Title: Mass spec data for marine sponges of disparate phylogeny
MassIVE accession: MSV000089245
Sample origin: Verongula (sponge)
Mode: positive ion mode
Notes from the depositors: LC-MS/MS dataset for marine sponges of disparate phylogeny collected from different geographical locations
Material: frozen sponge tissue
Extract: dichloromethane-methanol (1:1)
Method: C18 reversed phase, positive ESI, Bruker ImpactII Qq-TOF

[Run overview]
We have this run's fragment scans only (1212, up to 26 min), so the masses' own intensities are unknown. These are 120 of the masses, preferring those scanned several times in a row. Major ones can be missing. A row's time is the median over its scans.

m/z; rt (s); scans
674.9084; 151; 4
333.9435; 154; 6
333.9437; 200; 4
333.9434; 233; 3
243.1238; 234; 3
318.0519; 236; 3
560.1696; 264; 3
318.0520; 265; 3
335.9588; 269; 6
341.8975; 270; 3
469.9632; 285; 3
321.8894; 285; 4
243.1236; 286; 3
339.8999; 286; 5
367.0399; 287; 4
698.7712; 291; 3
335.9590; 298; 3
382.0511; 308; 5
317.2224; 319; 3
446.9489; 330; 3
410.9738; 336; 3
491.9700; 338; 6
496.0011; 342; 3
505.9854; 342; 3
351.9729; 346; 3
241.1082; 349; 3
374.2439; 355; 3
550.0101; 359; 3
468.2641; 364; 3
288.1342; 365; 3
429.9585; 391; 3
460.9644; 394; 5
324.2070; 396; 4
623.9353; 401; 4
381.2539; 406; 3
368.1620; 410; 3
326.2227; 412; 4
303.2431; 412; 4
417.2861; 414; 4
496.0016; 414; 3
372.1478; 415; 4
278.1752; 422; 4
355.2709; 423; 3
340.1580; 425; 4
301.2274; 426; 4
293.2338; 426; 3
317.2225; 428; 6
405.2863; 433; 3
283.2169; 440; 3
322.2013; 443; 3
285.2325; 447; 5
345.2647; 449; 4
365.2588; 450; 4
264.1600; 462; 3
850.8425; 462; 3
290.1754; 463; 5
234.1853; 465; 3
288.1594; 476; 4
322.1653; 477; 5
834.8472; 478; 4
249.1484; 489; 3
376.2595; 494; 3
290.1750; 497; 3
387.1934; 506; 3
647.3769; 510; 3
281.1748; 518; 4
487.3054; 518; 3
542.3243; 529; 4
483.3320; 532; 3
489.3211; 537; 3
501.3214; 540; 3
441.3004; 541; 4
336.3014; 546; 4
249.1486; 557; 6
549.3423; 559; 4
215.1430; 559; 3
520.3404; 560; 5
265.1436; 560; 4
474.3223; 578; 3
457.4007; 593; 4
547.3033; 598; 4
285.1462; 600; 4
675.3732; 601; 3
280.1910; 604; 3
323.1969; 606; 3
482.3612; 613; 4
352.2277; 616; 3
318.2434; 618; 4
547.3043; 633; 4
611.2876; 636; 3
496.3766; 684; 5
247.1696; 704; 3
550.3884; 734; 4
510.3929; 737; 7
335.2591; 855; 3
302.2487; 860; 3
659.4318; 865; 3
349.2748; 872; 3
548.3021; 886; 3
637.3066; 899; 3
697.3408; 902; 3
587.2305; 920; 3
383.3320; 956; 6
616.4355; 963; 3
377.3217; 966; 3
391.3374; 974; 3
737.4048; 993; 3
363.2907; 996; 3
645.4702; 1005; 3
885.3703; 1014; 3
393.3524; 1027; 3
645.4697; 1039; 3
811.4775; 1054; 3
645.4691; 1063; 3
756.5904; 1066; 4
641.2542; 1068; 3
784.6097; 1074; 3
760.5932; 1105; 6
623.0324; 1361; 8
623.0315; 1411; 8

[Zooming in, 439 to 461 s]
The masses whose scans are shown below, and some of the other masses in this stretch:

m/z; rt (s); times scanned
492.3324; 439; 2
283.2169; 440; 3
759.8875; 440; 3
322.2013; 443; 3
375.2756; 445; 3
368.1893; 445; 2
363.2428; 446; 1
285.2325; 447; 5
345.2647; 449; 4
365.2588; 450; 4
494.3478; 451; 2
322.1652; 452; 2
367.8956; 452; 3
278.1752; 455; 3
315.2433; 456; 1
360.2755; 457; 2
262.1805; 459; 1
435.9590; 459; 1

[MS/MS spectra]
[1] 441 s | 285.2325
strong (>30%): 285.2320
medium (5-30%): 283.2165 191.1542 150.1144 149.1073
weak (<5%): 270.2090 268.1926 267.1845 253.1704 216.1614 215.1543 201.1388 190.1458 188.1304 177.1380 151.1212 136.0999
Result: Likely formula C19H28N2 ([M+H]+, ion C19H29N2+).

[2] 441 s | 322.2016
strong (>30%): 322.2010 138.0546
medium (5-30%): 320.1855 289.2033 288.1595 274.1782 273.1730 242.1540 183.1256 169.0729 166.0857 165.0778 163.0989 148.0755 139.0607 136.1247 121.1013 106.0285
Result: Best ion formula, uncertain: C18H28NO4+.
Peak assignments:
322.2010 = C18H28NO4+ precursor
288.1595 = C17H22NO3+
273.1730 = C17H23NO2+•
242.1540 = C16H20NO+
169.0729 = C8H11NO3+•
166.0857 = C9H12NO2+
165.0778 = C9H11NO2+•
163.0989 = C10H13NO+•
148.0755 = C9H10NO+
138.0546 = C7H8NO2+
121.1013 = C9H13+
106.0285 = C6H4NO+

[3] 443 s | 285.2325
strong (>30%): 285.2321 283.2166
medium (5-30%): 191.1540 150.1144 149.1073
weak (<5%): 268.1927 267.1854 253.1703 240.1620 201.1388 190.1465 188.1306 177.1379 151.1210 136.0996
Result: Likely formula C19H28N2 ([M+H]+, ion C19H29N2+).

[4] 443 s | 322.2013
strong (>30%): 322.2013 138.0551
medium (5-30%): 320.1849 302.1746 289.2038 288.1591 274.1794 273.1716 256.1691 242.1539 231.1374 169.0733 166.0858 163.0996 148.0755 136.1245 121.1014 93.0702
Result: Best ion formula, uncertain: C18H28NO4+.
Peak assignments:
322.2013 = C18H28NO4+ precursor
288.1591 = C17H22NO3+
274.1794 = C17H24NO2+ (CH4O2 lost)
273.1716 = C17H23NO2+•
256.1691 = C17H22NO+
242.1539 = C16H20NO+
231.1374 = C15H19O2+ (C3H9NO2 lost)
169.0733 = C8H11NO3+•
166.0858 = C9H12NO2+
163.0996 = C10H13NO+•
148.0755 = C9H10NO+
138.0551 = C7H8NO2+
121.1014 = C9H13+
93.0702 = C7H9+

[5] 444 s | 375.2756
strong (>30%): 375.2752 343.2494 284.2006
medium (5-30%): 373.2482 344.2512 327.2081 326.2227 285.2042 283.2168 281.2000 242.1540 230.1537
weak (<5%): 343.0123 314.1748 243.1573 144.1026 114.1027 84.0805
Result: Likely formula C21H34N4O2 ([M+H]+, ion C21H35N4O2+).
Peak assignments:
375.2752 = C21H35N4O2+ precursor
343.2494 = C20H31N4O+ (CH4O lost)
326.2227 = C20H28N3O+
284.2006 = C19H26NO+ (C2H9N3O lost)
283.2168 = C19H27N2+ (C2H8N2O2 lost)
242.1540 = C16H20NO+
230.1537 = C15H20NO+
144.1026 = C7H14NO2+
114.1027 = C5H12N3+
84.0805 = C5H10N+

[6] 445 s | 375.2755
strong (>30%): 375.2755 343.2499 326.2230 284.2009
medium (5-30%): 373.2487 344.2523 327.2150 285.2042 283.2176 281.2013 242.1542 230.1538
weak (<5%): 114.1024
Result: Likely formula C21H34N4O2 ([M+H]+, ion C21H35N4O2+).
Peak assignments:
375.2755 = C21H35N4O2+ precursor
343.2499 = C20H31N4O+ (CH4O lost)
326.2230 = C20H28N3O+
284.2009 = C19H26NO+ (C2H9N3O lost)
283.2176 = C19H27N2+ (C2H8N2O2 lost)
281.2013 = C19H25N2+
242.1542 = C16H20NO+
230.1538 = C15H20NO+
114.1024 = C5H12N3+

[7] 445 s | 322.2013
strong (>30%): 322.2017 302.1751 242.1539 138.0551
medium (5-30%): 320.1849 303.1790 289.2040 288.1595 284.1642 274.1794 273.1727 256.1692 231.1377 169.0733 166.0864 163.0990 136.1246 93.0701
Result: Best ion formula, uncertain: C18H28NO4+.
Peak assignments:
322.2017 = C18H28NO4+ precursor
288.1595 = C17H22NO3+
274.1794 = C17H24NO2+ (CH4O2 lost)
273.1727 = C17H23NO2+•
256.1692 = C17H22NO+
242.1539 = C16H20NO+
231.1377 = C15H19O2+ (C3H9NO2 lost)
169.0733 = C8H11NO3+•
166.0864 = C9H12NO2+
163.0990 = C10H13NO+•
138.0551 = C7H8NO2+
93.0701 = C7H9+

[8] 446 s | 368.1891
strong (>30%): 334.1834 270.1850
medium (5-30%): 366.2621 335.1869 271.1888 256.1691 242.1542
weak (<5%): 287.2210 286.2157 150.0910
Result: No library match. Ranked ion formulas (unconfirmed): C19H30NO4S+, score 0.34.

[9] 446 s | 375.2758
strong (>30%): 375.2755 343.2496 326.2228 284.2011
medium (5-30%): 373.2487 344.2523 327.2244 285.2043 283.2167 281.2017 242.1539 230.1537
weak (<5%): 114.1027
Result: Likely formula C21H34N4O2 ([M+H]+, ion C21H35N4O2+).
Peak assignments:
375.2755 = C21H35N4O2+ precursor
343.2496 = C20H31N4O+ (CH4O lost)
326.2228 = C20H28N3O+
284.2011 = C19H26NO+ (C2H9N3O lost)
283.2167 = C19H27N2+ (C2H8N2O2 lost)
281.2017 = C19H25N2+
242.1539 = C16H20NO+
230.1537 = C15H20NO+
114.1027 = C5H12N3+

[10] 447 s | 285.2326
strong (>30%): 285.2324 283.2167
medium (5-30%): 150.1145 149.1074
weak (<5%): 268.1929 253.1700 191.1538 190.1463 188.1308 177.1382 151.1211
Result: Likely formula C19H28N2 ([M+H]+, ion C19H29N2+).

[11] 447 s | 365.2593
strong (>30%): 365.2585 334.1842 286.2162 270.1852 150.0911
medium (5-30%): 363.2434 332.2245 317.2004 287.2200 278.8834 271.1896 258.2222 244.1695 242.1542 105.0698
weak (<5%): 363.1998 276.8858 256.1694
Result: Best ion formula, uncertain: C24H33N2O+.
Peak assignments:
365.2585 = C24H33N2O+ precursor
332.2245 = C23H28N2+•
317.2004 = C22H25N2+
286.2162 = C19H28NO+ (C5H5N lost)
270.1852 = C18H24NO+ (C6H9N lost)
258.2222 = C18H28N+
256.1694 = C17H22NO+
244.1695 = C16H22NO+
242.1542 = C16H20NO+
150.0911 = C9H12NO+
105.0698 = C8H9+

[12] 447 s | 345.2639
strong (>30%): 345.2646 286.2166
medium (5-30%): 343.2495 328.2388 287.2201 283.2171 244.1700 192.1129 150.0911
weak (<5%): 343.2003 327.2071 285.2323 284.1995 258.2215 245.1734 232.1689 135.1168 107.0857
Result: Likely formula C20H32N4O ([M+H]+, ion C20H33N4O+).
Peak assignments:
345.2646 = C20H33N4O+ precursor
328.2388 = C20H30N3O+ (NH3 lost)
286.2166 = C19H28NO+ (CH5N3 lost)
285.2323 = C19H29N2+ (CH4N2O lost)
283.2171 = C19H27N2+ (CH6N2O lost)
258.2215 = C18H28N+ (C2H5N3O lost)
244.1700 = C16H22NO+
192.1129 = C10H14N3O+
150.0911 = C9H12NO+
135.1168 = C10H15+
107.0857 = C8H11+

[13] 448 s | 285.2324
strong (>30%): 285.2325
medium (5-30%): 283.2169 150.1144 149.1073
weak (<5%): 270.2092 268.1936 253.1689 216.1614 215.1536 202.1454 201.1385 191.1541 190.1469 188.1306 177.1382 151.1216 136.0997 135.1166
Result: Likely formula C19H28N2 ([M+H]+, ion C19H29N2+).

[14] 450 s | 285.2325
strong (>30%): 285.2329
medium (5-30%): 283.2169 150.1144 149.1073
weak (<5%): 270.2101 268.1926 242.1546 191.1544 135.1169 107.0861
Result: Likely formula C19H28N2 ([M+H]+, ion C19H29N2+).

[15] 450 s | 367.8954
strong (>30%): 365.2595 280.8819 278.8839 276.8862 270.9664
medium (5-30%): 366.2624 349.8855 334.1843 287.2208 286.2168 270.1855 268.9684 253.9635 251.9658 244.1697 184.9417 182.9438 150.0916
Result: Likely inorganic or metal-containing ion.

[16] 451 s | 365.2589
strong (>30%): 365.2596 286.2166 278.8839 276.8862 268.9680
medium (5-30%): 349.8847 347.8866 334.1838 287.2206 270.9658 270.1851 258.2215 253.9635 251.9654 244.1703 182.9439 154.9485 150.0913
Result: Best ion formula, uncertain: C24H33N2O+. This scan alone may not settle the call. Some main peaks are unassigned, so the spectrum may be mixed.

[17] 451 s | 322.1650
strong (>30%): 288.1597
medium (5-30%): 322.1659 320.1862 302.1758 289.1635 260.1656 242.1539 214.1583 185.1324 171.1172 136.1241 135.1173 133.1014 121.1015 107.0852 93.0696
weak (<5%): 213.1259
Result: Best ion formula, uncertain: C17H24NO5+.

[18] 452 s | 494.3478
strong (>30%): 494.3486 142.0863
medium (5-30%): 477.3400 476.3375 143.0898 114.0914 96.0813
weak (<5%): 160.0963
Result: Likely formula C28H47NO6 ([M+H]+, ion C28H48NO6+).
Peak assignments:
494.3486 = C28H48NO6+ precursor
476.3375 = C28H46NO5+ (H2O lost)
160.0963 = C7H14NO3+
142.0863 = C7H12NO2+
114.0914 = C6H12NO+
96.0813 = C6H10N+

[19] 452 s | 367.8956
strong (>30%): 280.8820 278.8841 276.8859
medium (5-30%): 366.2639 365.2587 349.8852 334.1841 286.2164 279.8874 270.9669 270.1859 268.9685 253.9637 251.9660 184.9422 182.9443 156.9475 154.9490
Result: Likely inorganic or metal-containing ion.

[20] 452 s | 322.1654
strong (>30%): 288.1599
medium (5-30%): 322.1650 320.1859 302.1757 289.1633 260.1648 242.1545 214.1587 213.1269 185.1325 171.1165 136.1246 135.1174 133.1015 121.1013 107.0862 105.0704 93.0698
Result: Best ion formula, uncertain: C17H24NO5+.

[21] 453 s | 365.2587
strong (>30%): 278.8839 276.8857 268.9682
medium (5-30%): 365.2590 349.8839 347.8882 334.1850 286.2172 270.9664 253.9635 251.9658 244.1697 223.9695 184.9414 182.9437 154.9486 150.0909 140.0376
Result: Best ion formula, uncertain: C24H33N2O+. This scan alone may not settle the call. Some main peaks are unassigned, so the spectrum may be mixed.

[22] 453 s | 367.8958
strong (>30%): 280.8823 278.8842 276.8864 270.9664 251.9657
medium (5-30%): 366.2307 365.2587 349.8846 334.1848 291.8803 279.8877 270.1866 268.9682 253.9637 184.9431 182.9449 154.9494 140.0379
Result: Likely inorganic or metal-containing ion.

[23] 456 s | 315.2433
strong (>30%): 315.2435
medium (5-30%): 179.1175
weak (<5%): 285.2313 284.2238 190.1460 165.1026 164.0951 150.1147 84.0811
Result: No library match. Ranked ion formulas (unconfirmed): C20H31N2O+, score 0.86. If right, neutral C20H30N2O, [M+H]+. Assuming C20H31N2O+: fragments: 179.1175 C10H15N2O+, 165.1026 C9H13N2O+, 84.0811 C5H10N+.

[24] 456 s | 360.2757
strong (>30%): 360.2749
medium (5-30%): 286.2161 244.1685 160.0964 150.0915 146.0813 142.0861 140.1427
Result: Best ion formula, uncertain: C19H38NO5+. This ion alone may not settle the call.
Peak assignments:
360.2749 = C19H38NO5+ precursor
160.0964 = C7H14NO3+
150.0915 = C9H12NO+
146.0813 = C6H12NO3+
142.0861 = C7H12NO2+
140.1427 = C9H18N+

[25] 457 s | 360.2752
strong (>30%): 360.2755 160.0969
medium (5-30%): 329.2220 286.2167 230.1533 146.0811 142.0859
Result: Best ion formula, uncertain: C19H38NO5+. This ion alone may not settle the call.
Peak assignments:
360.2755 = C19H38NO5+ precursor
160.0969 = C7H14NO3+
146.0811 = C6H12NO3+
142.0859 = C7H12NO2+

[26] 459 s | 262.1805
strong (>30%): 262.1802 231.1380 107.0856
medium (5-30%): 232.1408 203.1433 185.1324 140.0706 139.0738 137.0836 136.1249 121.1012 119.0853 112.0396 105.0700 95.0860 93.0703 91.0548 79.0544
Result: Likely formula C16H23NO2 ([M+H]+, ion C16H24NO2+).
Peak assignments:
262.1802 = C16H24NO2+ precursor
231.1380 = C15H19O2+ (CH5N lost)
203.1433 = C14H19O+ (C2H5NO lost)
185.1324 = C14H17+ (C2H7NO2 lost)
140.0706 = C7H10NO2+
137.0836 = C8H11NO+•
121.1012 = C9H13+
119.0853 = C9H11+
112.0396 = C5H6NO2+
107.0856 = C8H11+
105.0700 = C8H9+
95.0860 = C7H11+
93.0703 = C7H9+
91.0548 = C7H7+
79.0544 = C6H7+

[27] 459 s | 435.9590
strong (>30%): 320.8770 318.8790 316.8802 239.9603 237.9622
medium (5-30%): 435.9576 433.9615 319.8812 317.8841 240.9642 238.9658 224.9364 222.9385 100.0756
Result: Likely inorganic or metal-containing ion.

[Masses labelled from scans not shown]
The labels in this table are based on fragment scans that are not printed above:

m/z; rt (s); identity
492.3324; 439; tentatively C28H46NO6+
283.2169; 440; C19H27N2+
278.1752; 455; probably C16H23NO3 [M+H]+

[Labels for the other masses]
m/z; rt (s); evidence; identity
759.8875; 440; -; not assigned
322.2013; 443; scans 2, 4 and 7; tentatively C18H28NO4+
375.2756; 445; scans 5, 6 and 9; probably C21H34N4O2 [M+H]+
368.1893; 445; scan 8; not assigned
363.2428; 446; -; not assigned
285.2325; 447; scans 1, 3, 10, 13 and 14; probably C19H28N2 [M+H]+
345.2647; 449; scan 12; probably C20H32N4O [M+H]+
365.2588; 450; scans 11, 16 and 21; tentatively C24H33N2O+
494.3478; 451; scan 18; probably C28H47NO6 [M+H]+
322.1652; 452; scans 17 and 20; tentatively C17H24NO5+
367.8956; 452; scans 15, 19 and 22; probably an inorganic or metal-containing ion
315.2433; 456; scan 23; not assigned
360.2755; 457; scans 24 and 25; tentatively C19H38NO5+
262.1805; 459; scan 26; probably C16H23NO2 [M+H]+
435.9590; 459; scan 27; probably an inorganic or metal-containing ion